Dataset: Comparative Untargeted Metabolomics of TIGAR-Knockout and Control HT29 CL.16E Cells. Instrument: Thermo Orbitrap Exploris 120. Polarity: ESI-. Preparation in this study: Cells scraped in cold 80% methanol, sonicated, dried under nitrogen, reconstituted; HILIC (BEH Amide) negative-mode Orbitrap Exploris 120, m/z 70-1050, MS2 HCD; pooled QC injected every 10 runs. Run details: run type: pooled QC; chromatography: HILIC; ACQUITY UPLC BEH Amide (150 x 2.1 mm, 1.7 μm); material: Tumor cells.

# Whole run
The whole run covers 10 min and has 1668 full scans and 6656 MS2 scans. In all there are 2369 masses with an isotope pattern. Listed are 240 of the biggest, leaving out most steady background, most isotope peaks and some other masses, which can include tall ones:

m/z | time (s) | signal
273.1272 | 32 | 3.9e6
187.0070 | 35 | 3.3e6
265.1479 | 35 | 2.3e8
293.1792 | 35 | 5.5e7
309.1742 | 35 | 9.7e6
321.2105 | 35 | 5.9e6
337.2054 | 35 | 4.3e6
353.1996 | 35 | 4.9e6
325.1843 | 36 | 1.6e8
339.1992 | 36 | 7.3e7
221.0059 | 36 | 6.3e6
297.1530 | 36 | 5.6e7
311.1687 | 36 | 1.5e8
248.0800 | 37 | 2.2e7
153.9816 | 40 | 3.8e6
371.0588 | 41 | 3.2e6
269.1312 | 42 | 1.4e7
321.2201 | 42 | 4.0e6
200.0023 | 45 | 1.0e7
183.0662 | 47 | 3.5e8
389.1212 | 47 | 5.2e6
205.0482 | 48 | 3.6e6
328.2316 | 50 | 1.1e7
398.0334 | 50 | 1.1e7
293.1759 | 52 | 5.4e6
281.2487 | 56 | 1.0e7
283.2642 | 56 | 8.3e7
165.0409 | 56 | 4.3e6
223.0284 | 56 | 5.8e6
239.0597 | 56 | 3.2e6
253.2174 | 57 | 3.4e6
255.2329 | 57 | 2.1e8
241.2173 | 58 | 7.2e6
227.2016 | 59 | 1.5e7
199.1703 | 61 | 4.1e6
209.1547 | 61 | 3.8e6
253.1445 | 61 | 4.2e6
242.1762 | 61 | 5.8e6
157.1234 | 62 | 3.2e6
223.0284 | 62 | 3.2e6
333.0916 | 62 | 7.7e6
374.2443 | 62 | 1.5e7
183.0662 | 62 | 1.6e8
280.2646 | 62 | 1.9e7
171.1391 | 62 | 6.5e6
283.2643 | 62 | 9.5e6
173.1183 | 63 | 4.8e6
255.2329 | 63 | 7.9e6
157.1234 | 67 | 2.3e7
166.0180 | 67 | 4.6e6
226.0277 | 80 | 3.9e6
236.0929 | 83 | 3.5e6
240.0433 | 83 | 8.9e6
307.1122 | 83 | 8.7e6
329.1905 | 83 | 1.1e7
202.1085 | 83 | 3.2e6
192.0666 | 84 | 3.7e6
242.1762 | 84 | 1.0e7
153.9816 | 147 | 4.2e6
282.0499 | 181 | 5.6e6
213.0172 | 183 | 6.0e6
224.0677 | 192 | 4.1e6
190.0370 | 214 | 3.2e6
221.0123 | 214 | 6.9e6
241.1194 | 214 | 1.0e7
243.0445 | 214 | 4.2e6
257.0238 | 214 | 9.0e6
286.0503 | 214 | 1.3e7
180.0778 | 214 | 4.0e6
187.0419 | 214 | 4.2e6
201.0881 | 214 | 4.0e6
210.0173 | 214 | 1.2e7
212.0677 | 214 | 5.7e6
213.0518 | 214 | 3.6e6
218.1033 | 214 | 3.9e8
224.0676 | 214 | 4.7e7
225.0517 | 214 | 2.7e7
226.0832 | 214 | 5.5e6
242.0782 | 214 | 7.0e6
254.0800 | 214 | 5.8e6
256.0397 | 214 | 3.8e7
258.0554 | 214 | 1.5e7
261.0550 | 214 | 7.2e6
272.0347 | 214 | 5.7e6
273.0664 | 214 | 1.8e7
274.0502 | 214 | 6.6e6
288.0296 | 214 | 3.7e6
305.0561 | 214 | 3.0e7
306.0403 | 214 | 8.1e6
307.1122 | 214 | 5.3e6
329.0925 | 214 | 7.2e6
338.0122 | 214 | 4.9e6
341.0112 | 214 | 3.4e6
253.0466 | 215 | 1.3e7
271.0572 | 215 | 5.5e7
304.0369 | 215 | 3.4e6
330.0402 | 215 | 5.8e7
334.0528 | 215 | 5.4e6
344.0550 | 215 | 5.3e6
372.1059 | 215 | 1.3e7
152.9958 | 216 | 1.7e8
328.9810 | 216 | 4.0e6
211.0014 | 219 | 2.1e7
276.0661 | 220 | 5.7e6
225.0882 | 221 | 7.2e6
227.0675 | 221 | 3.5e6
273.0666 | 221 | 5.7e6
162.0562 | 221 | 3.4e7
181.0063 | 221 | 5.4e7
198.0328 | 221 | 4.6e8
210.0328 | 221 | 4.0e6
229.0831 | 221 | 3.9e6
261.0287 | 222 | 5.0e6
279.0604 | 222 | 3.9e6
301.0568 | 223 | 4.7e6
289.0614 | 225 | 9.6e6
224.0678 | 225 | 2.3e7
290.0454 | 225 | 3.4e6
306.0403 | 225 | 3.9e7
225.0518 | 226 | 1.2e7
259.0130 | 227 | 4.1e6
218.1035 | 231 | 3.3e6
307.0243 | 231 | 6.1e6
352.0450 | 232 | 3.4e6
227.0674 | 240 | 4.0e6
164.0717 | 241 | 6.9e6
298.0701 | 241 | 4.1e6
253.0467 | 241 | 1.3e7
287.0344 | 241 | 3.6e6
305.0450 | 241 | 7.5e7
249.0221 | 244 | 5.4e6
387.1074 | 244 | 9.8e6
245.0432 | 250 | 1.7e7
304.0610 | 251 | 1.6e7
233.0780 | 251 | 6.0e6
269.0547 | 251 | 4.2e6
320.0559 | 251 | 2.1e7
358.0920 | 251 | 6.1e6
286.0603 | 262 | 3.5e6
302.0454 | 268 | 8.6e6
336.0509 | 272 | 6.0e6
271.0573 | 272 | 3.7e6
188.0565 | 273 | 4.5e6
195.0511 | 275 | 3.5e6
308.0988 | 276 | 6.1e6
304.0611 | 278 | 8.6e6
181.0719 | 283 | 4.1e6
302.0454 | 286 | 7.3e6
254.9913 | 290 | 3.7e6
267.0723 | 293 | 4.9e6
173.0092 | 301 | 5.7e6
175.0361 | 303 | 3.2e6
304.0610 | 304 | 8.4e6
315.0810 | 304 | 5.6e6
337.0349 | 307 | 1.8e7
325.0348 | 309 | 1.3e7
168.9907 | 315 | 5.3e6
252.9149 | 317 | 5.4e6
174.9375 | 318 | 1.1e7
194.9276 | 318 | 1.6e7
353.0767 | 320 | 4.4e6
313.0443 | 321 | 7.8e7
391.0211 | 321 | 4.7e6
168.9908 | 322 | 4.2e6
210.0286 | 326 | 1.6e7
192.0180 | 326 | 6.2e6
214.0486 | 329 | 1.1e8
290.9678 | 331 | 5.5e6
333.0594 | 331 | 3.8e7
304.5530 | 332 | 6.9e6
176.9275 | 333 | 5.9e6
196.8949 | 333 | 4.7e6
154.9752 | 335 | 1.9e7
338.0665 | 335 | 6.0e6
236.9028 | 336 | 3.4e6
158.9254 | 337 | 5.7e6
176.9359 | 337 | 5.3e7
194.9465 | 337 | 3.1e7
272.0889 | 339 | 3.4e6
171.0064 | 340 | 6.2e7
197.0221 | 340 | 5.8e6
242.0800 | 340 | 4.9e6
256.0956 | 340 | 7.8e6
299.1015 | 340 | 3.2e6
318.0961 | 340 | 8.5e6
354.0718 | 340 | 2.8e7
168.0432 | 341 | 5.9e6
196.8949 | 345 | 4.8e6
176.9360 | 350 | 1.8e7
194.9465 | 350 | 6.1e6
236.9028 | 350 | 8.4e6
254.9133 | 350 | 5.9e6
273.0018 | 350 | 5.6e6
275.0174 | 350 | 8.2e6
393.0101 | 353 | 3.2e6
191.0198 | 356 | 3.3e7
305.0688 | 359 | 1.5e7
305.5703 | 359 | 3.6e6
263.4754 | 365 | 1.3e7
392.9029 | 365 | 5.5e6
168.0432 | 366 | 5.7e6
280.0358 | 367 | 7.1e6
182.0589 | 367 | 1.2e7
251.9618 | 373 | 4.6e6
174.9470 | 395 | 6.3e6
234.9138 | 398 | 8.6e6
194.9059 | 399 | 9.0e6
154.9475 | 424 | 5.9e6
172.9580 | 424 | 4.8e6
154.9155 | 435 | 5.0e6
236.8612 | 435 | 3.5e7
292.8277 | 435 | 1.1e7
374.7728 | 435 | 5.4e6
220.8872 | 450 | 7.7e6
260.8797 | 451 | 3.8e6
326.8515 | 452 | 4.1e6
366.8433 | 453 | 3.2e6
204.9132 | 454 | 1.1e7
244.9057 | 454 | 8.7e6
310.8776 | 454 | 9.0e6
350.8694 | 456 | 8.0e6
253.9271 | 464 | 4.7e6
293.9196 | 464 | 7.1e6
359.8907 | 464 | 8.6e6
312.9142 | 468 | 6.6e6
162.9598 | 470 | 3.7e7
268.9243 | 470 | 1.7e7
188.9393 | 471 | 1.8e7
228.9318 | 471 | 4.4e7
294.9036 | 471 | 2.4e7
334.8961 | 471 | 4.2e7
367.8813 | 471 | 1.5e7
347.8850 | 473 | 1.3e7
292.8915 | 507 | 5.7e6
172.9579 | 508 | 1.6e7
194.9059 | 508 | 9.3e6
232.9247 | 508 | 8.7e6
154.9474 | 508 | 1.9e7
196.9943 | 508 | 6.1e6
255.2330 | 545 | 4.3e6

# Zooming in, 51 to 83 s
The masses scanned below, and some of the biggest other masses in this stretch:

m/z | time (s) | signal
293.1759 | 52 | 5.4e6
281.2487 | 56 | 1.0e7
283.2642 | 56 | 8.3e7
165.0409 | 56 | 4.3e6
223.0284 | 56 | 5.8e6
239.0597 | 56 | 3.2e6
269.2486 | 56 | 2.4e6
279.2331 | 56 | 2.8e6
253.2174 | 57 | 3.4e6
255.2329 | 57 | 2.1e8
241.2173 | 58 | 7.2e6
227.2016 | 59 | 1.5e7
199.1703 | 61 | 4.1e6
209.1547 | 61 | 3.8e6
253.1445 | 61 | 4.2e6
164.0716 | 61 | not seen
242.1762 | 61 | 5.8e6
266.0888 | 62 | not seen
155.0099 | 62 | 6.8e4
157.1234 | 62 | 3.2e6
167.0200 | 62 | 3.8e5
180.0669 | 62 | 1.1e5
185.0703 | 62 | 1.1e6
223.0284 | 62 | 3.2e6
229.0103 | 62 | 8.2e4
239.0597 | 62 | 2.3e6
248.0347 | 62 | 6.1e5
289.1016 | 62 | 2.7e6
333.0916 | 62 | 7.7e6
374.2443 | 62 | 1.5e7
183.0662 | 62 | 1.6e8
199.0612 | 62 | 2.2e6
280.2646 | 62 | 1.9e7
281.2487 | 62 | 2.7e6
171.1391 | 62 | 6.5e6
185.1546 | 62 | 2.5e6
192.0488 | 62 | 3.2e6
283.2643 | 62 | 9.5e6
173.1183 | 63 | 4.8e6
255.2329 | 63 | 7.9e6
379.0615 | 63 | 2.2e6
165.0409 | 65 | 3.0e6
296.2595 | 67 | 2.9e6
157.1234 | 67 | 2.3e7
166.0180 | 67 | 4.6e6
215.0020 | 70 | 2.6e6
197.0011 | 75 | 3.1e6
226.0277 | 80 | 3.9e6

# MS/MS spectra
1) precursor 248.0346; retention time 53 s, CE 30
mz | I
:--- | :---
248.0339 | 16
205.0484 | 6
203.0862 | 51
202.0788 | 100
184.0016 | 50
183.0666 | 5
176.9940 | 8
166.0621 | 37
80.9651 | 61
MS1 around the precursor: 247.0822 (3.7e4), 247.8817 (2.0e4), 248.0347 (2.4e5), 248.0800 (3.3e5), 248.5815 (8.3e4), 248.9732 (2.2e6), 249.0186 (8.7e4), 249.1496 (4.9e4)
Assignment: C7H10N3O5S-; most likely C7H11N3O5S as [M-H]-. No structure assigned. The spectrum may be mixed.

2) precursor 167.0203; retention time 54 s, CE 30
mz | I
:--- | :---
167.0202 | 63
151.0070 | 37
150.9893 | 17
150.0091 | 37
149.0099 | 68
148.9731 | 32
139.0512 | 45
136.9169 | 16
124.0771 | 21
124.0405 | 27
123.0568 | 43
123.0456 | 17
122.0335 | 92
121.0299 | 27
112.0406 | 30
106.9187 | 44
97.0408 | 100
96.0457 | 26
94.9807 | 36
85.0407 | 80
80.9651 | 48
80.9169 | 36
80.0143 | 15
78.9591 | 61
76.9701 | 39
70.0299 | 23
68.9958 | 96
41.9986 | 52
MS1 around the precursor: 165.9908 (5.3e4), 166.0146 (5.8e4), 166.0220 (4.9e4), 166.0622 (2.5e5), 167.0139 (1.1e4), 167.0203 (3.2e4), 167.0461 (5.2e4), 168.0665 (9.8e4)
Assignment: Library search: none. No confident formula. Losses from the precursor: H2O to 149.0099. Fragments with one fitting formula: 112.0406 C5H6NO2-, 96.0457 C5H6NO-. The spectrum may be mixed.

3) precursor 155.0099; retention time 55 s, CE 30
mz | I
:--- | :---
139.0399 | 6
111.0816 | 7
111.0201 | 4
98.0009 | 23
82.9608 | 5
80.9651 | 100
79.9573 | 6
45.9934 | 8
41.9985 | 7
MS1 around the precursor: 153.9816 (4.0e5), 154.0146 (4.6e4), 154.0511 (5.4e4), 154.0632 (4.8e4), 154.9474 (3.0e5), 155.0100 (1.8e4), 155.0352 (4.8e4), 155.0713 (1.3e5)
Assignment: Ion formula C5H3N2O4-; adduct and structure open. A better scan would help confirm this. Some main peaks are unassigned, so the spectrum may be mixed. The spectrum may be mixed.

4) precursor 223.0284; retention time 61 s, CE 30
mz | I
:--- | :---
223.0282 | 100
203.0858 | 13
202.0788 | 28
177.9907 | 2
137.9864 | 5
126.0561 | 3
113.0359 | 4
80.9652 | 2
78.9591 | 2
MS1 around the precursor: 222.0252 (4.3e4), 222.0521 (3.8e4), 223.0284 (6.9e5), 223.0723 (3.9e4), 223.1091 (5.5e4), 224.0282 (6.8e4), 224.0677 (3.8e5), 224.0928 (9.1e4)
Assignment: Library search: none. No confident formula.

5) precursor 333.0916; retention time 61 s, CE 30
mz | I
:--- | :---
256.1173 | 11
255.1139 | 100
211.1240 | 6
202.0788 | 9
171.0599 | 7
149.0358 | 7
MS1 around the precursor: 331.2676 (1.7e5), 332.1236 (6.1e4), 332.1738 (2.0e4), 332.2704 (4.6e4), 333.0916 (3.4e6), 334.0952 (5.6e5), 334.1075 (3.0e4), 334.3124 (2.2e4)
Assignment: C16H17N2O4S-; most likely C16H18N2O4S as [M-H]-. No structure assigned. A better scan would help confirm this.
Ranked candidates for C16H18N2O4S [M-H]-: 0.32 benzylpenicillenic acid, CC(C)(S)C(NC=C1N=C(Cc2ccccc2)OC1=O)C(=O)O; 0.17 Penicillin G, CC1(C)SC2C(NC(=O)Cc3ccccc3)C(=O)N2C1C(=O)O; 0.06 benzylpenillic acid, CC1(C)SC2C(C(=O)O)N=C(Cc3ccccc3)N2C1C(=O)O; 0.04 CC1(C)SC(C2N=C(Cc3ccccc3)OC2=O)NC1C(=O)O; 0.41 other
Annotated peaks: 255.1139: C15H15N2O2-; 211.1240: C14H15N2-; 171.0599: C7H11N2OS-; 149.0358: C7H5N2O2-

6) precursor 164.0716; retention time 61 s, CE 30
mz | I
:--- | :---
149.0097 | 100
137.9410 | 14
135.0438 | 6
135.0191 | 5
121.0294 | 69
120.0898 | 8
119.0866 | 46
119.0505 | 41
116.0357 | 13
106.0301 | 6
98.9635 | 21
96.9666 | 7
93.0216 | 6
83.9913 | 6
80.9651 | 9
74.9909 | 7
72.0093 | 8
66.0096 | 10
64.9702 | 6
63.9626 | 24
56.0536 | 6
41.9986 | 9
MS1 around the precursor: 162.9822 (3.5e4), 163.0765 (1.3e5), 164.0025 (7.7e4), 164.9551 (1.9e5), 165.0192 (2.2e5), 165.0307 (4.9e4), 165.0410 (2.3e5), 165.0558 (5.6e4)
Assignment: Best ion formula, uncertain: C9H10NO2-. Another ion of the same compound would help confirm this.

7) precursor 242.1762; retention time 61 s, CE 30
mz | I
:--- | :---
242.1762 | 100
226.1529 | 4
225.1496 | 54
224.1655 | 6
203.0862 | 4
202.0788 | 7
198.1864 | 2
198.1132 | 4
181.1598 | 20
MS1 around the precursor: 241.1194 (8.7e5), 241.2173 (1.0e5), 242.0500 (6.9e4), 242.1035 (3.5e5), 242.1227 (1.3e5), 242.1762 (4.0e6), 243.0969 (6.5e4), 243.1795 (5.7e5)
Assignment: C13H24NO3-; most likely C13H25NO3 as [M-H]-. No structure assigned.
Ranked candidates for C13H25NO3 [M-H]-: 0.18 13-amino-13-oxotridecanoic acid, NC(=O)CCCCCCCCCCCC(=O)O (in silico); 0.82 other
Annotated peaks: 242.1762: precursor; 225.1496: C13H21O3-; 224.1655: C13H22NO2-; 198.1864: C12H24NO-; 198.1132: C10H16NO3-; 181.1598: C12H21O-

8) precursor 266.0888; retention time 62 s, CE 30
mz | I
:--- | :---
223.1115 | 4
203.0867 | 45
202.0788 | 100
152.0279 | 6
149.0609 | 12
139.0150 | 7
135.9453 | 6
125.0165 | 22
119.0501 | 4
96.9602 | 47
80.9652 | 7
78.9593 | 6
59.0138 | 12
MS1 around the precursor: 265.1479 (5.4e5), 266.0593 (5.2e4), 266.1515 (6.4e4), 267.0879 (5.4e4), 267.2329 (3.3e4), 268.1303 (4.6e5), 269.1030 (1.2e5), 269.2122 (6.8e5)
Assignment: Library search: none. No confident formula. Fragments with one fitting formula: 139.0150 C5H3N2O3-, 59.0138 C2H3O2-.

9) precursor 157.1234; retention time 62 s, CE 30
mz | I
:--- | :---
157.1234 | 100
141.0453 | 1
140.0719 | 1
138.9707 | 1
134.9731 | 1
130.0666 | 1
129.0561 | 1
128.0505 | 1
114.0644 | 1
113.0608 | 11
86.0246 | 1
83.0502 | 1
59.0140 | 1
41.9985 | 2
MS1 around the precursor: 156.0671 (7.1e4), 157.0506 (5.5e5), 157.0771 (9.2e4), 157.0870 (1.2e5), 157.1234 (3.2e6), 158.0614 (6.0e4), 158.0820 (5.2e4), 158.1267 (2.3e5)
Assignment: C9H17O2-; most likely C9H18O2 as [M-H]-. No structure assigned.
Annotated peaks: 157.1234: precursor; 113.0608: C6H9O2-; 83.0502: C5H7O-; 59.0140: C2H3O2-

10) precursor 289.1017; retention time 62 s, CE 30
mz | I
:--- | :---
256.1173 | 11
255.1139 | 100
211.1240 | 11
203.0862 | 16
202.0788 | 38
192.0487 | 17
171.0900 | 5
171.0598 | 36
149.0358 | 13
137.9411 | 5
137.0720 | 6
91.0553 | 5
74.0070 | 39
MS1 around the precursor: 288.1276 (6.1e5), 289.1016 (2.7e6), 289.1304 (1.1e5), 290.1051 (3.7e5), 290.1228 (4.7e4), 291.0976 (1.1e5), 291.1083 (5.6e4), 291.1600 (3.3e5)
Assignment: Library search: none. No confident formula. Losses from the precursor: H2S to 255.1139. Fragments with one fitting formula: 137.0720 C7H9N2O-, 91.0553 C7H7-.

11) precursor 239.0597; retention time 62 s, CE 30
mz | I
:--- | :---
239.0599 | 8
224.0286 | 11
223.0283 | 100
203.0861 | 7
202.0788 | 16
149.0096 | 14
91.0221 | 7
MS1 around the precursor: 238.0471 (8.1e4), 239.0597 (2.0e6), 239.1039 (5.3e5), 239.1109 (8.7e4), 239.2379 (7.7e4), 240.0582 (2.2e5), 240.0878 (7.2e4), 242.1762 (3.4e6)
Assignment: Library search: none. Tentative formulas, best first: C8H15O6S- 0.61. If C8H15O6S-: peaks explained: 223.0283 C7H11O6S-, 149.0096 C4H5O6-, 91.0221 C3H7OS-.

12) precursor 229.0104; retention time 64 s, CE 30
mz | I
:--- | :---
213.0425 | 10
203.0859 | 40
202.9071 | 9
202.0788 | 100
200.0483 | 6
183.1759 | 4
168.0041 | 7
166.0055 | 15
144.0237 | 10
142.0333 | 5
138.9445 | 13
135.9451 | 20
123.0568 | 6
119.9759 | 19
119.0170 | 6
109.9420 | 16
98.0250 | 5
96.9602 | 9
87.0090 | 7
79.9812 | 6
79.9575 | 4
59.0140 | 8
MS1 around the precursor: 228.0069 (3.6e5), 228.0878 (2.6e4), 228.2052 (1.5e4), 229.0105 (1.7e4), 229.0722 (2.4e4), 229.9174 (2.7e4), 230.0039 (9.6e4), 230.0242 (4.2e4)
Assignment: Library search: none. No confident formula. Fragments with one fitting formula: 87.0090 C3H3O3-, 59.0140 C2H3O2-. The spectrum may be mixed.

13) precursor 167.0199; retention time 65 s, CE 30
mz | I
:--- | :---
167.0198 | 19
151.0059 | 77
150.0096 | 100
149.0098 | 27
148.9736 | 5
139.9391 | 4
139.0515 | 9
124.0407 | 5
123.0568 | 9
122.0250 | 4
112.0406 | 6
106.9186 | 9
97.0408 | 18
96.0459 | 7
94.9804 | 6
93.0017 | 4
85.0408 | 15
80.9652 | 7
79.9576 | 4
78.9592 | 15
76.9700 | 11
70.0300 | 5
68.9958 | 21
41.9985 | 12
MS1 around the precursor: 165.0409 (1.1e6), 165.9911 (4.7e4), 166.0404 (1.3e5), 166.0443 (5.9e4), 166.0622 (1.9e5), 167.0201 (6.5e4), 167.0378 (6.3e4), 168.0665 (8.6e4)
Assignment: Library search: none. No confident formula. Fragments with one fitting formula: 112.0406 C5H6NO2-, 96.0459 C5H6NO-. The spectrum may be mixed.

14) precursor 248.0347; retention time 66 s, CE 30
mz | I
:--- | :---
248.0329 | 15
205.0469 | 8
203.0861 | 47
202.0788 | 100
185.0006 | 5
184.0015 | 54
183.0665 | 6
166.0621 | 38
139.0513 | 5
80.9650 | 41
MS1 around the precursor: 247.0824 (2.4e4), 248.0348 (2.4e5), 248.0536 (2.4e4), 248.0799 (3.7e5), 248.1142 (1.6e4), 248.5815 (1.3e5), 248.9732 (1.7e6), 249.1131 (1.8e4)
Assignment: C7H10N3O5S-; most likely C7H11N3O5S as [M-H]-. No structure assigned. The spectrum may be mixed.

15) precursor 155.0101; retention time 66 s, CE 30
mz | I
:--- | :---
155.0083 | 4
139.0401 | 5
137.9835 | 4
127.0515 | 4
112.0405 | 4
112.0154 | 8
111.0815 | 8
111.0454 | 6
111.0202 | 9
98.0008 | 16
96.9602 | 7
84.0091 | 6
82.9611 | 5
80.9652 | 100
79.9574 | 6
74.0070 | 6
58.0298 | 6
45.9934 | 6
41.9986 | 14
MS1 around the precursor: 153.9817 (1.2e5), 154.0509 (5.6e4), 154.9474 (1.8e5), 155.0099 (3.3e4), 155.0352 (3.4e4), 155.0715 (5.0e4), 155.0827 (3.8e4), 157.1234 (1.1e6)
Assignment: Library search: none. No confident formula. Fragments with one fitting formula: 111.0202 C4H3N2O2-, 84.0091 C3H2NO2-. The spectrum may be mixed.

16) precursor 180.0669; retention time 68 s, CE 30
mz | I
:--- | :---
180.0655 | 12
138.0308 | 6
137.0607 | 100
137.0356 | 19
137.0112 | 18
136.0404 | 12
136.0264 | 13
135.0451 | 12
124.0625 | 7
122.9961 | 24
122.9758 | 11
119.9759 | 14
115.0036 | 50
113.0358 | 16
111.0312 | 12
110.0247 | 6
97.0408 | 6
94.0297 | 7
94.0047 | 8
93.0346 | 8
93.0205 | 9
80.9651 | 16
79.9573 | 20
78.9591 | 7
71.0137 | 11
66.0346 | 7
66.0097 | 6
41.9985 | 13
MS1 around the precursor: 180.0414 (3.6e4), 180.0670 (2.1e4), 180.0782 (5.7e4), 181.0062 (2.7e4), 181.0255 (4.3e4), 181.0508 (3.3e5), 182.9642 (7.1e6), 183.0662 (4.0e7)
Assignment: Best ion formula, uncertain: C9H10NO3-. The spectrum may be mixed.
Annotated peaks: 180.0655: precursor; 137.0607: C8H9O2-; 136.0404: C7H6NO2-; 135.0451: C8H7O2-; 110.0247: C5H4NO2-; 94.0297: C5H4NO-; 93.0346: C6H5O-; 71.0137: C3H3O2-; 66.0346: C4H4N-; 41.9985: CNO-

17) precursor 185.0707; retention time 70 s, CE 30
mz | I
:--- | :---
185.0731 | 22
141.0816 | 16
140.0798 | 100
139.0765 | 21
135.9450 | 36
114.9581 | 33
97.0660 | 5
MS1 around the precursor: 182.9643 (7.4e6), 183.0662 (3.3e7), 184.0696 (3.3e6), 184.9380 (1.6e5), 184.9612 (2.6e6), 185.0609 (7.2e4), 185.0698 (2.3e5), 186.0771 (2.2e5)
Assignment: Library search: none. No confident formula. Fragments with one fitting formula: 139.0765 C8H11O2-. The spectrum may be mixed.

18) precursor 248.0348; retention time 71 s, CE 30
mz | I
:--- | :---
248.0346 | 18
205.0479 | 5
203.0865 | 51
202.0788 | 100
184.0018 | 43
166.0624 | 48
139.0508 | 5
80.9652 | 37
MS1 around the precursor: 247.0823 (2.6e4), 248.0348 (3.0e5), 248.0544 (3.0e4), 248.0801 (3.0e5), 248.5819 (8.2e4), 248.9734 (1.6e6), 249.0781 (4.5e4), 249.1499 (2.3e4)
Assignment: C7H10N3O5S-; most likely C7H11N3O5S as [M-H]-. No structure assigned. The spectrum may be mixed.

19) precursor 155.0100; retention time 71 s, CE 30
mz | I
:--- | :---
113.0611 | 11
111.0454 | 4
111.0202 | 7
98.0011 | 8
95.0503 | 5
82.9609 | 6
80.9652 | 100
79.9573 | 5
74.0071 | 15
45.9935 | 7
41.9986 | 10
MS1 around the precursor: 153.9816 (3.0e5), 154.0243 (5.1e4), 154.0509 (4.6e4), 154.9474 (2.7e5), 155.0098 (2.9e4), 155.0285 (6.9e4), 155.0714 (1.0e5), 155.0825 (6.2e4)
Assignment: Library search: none. No confident formula. Fragments with one fitting formula: 111.0202 C4H3N2O2-. The spectrum may be mixed.

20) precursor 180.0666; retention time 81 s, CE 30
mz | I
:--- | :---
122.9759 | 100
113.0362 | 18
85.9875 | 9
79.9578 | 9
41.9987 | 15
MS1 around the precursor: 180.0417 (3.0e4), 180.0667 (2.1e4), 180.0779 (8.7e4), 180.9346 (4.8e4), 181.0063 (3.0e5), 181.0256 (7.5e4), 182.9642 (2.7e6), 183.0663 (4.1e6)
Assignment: Best ion formula, uncertain: C9H10NO3-. Some main peaks are unassigned, so the spectrum may be mixed. The spectrum may be mixed.

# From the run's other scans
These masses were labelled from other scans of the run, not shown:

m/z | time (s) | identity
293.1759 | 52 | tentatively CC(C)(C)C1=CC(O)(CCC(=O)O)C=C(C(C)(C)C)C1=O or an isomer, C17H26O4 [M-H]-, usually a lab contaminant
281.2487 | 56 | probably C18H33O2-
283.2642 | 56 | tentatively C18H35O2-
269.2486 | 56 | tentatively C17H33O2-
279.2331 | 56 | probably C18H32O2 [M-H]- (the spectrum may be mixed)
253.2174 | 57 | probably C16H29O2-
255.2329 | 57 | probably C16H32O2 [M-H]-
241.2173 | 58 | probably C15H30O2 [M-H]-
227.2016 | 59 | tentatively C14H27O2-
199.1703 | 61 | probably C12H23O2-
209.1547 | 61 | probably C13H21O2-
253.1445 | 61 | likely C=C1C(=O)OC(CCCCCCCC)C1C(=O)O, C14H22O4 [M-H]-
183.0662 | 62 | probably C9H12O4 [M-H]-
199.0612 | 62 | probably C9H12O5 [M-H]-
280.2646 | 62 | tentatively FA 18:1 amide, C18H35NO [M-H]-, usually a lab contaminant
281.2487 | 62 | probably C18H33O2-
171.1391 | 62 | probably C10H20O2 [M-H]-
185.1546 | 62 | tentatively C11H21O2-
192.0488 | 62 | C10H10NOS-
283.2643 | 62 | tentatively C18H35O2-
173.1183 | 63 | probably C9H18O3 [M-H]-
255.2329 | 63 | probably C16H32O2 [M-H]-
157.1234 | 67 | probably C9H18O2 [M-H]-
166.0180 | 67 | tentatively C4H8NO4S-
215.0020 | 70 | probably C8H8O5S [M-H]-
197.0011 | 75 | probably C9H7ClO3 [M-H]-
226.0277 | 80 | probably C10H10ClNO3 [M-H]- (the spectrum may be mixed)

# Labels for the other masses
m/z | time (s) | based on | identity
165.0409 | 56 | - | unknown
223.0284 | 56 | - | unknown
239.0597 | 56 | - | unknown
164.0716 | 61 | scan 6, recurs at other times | tentatively C9H10NO2- (not in the survey scan, so doubtful) (perhaps background, or a peak's tail)
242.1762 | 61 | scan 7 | probably C13H25NO3 [M-H]-
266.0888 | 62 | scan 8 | unknown
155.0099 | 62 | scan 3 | probably C5H3N2O4- (the spectrum may be mixed)
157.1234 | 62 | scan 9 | probably C9H18O2 [M-H]-
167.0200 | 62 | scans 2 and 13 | unknown
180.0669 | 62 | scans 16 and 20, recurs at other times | tentatively C9H10NO3- (the spectrum may be mixed) (perhaps background, or a peak's tail)
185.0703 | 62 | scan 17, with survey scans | probably an isotope peak of 183.0662
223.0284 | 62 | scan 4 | unknown
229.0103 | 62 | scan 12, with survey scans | probably an isotope peak of 228.0069
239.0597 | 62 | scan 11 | unknown
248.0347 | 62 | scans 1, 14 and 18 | probably C7H11N3O5S [M-H]- (the spectrum may be mixed)
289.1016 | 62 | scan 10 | unknown
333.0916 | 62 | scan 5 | probably C16H18N2O4S [M-H]-
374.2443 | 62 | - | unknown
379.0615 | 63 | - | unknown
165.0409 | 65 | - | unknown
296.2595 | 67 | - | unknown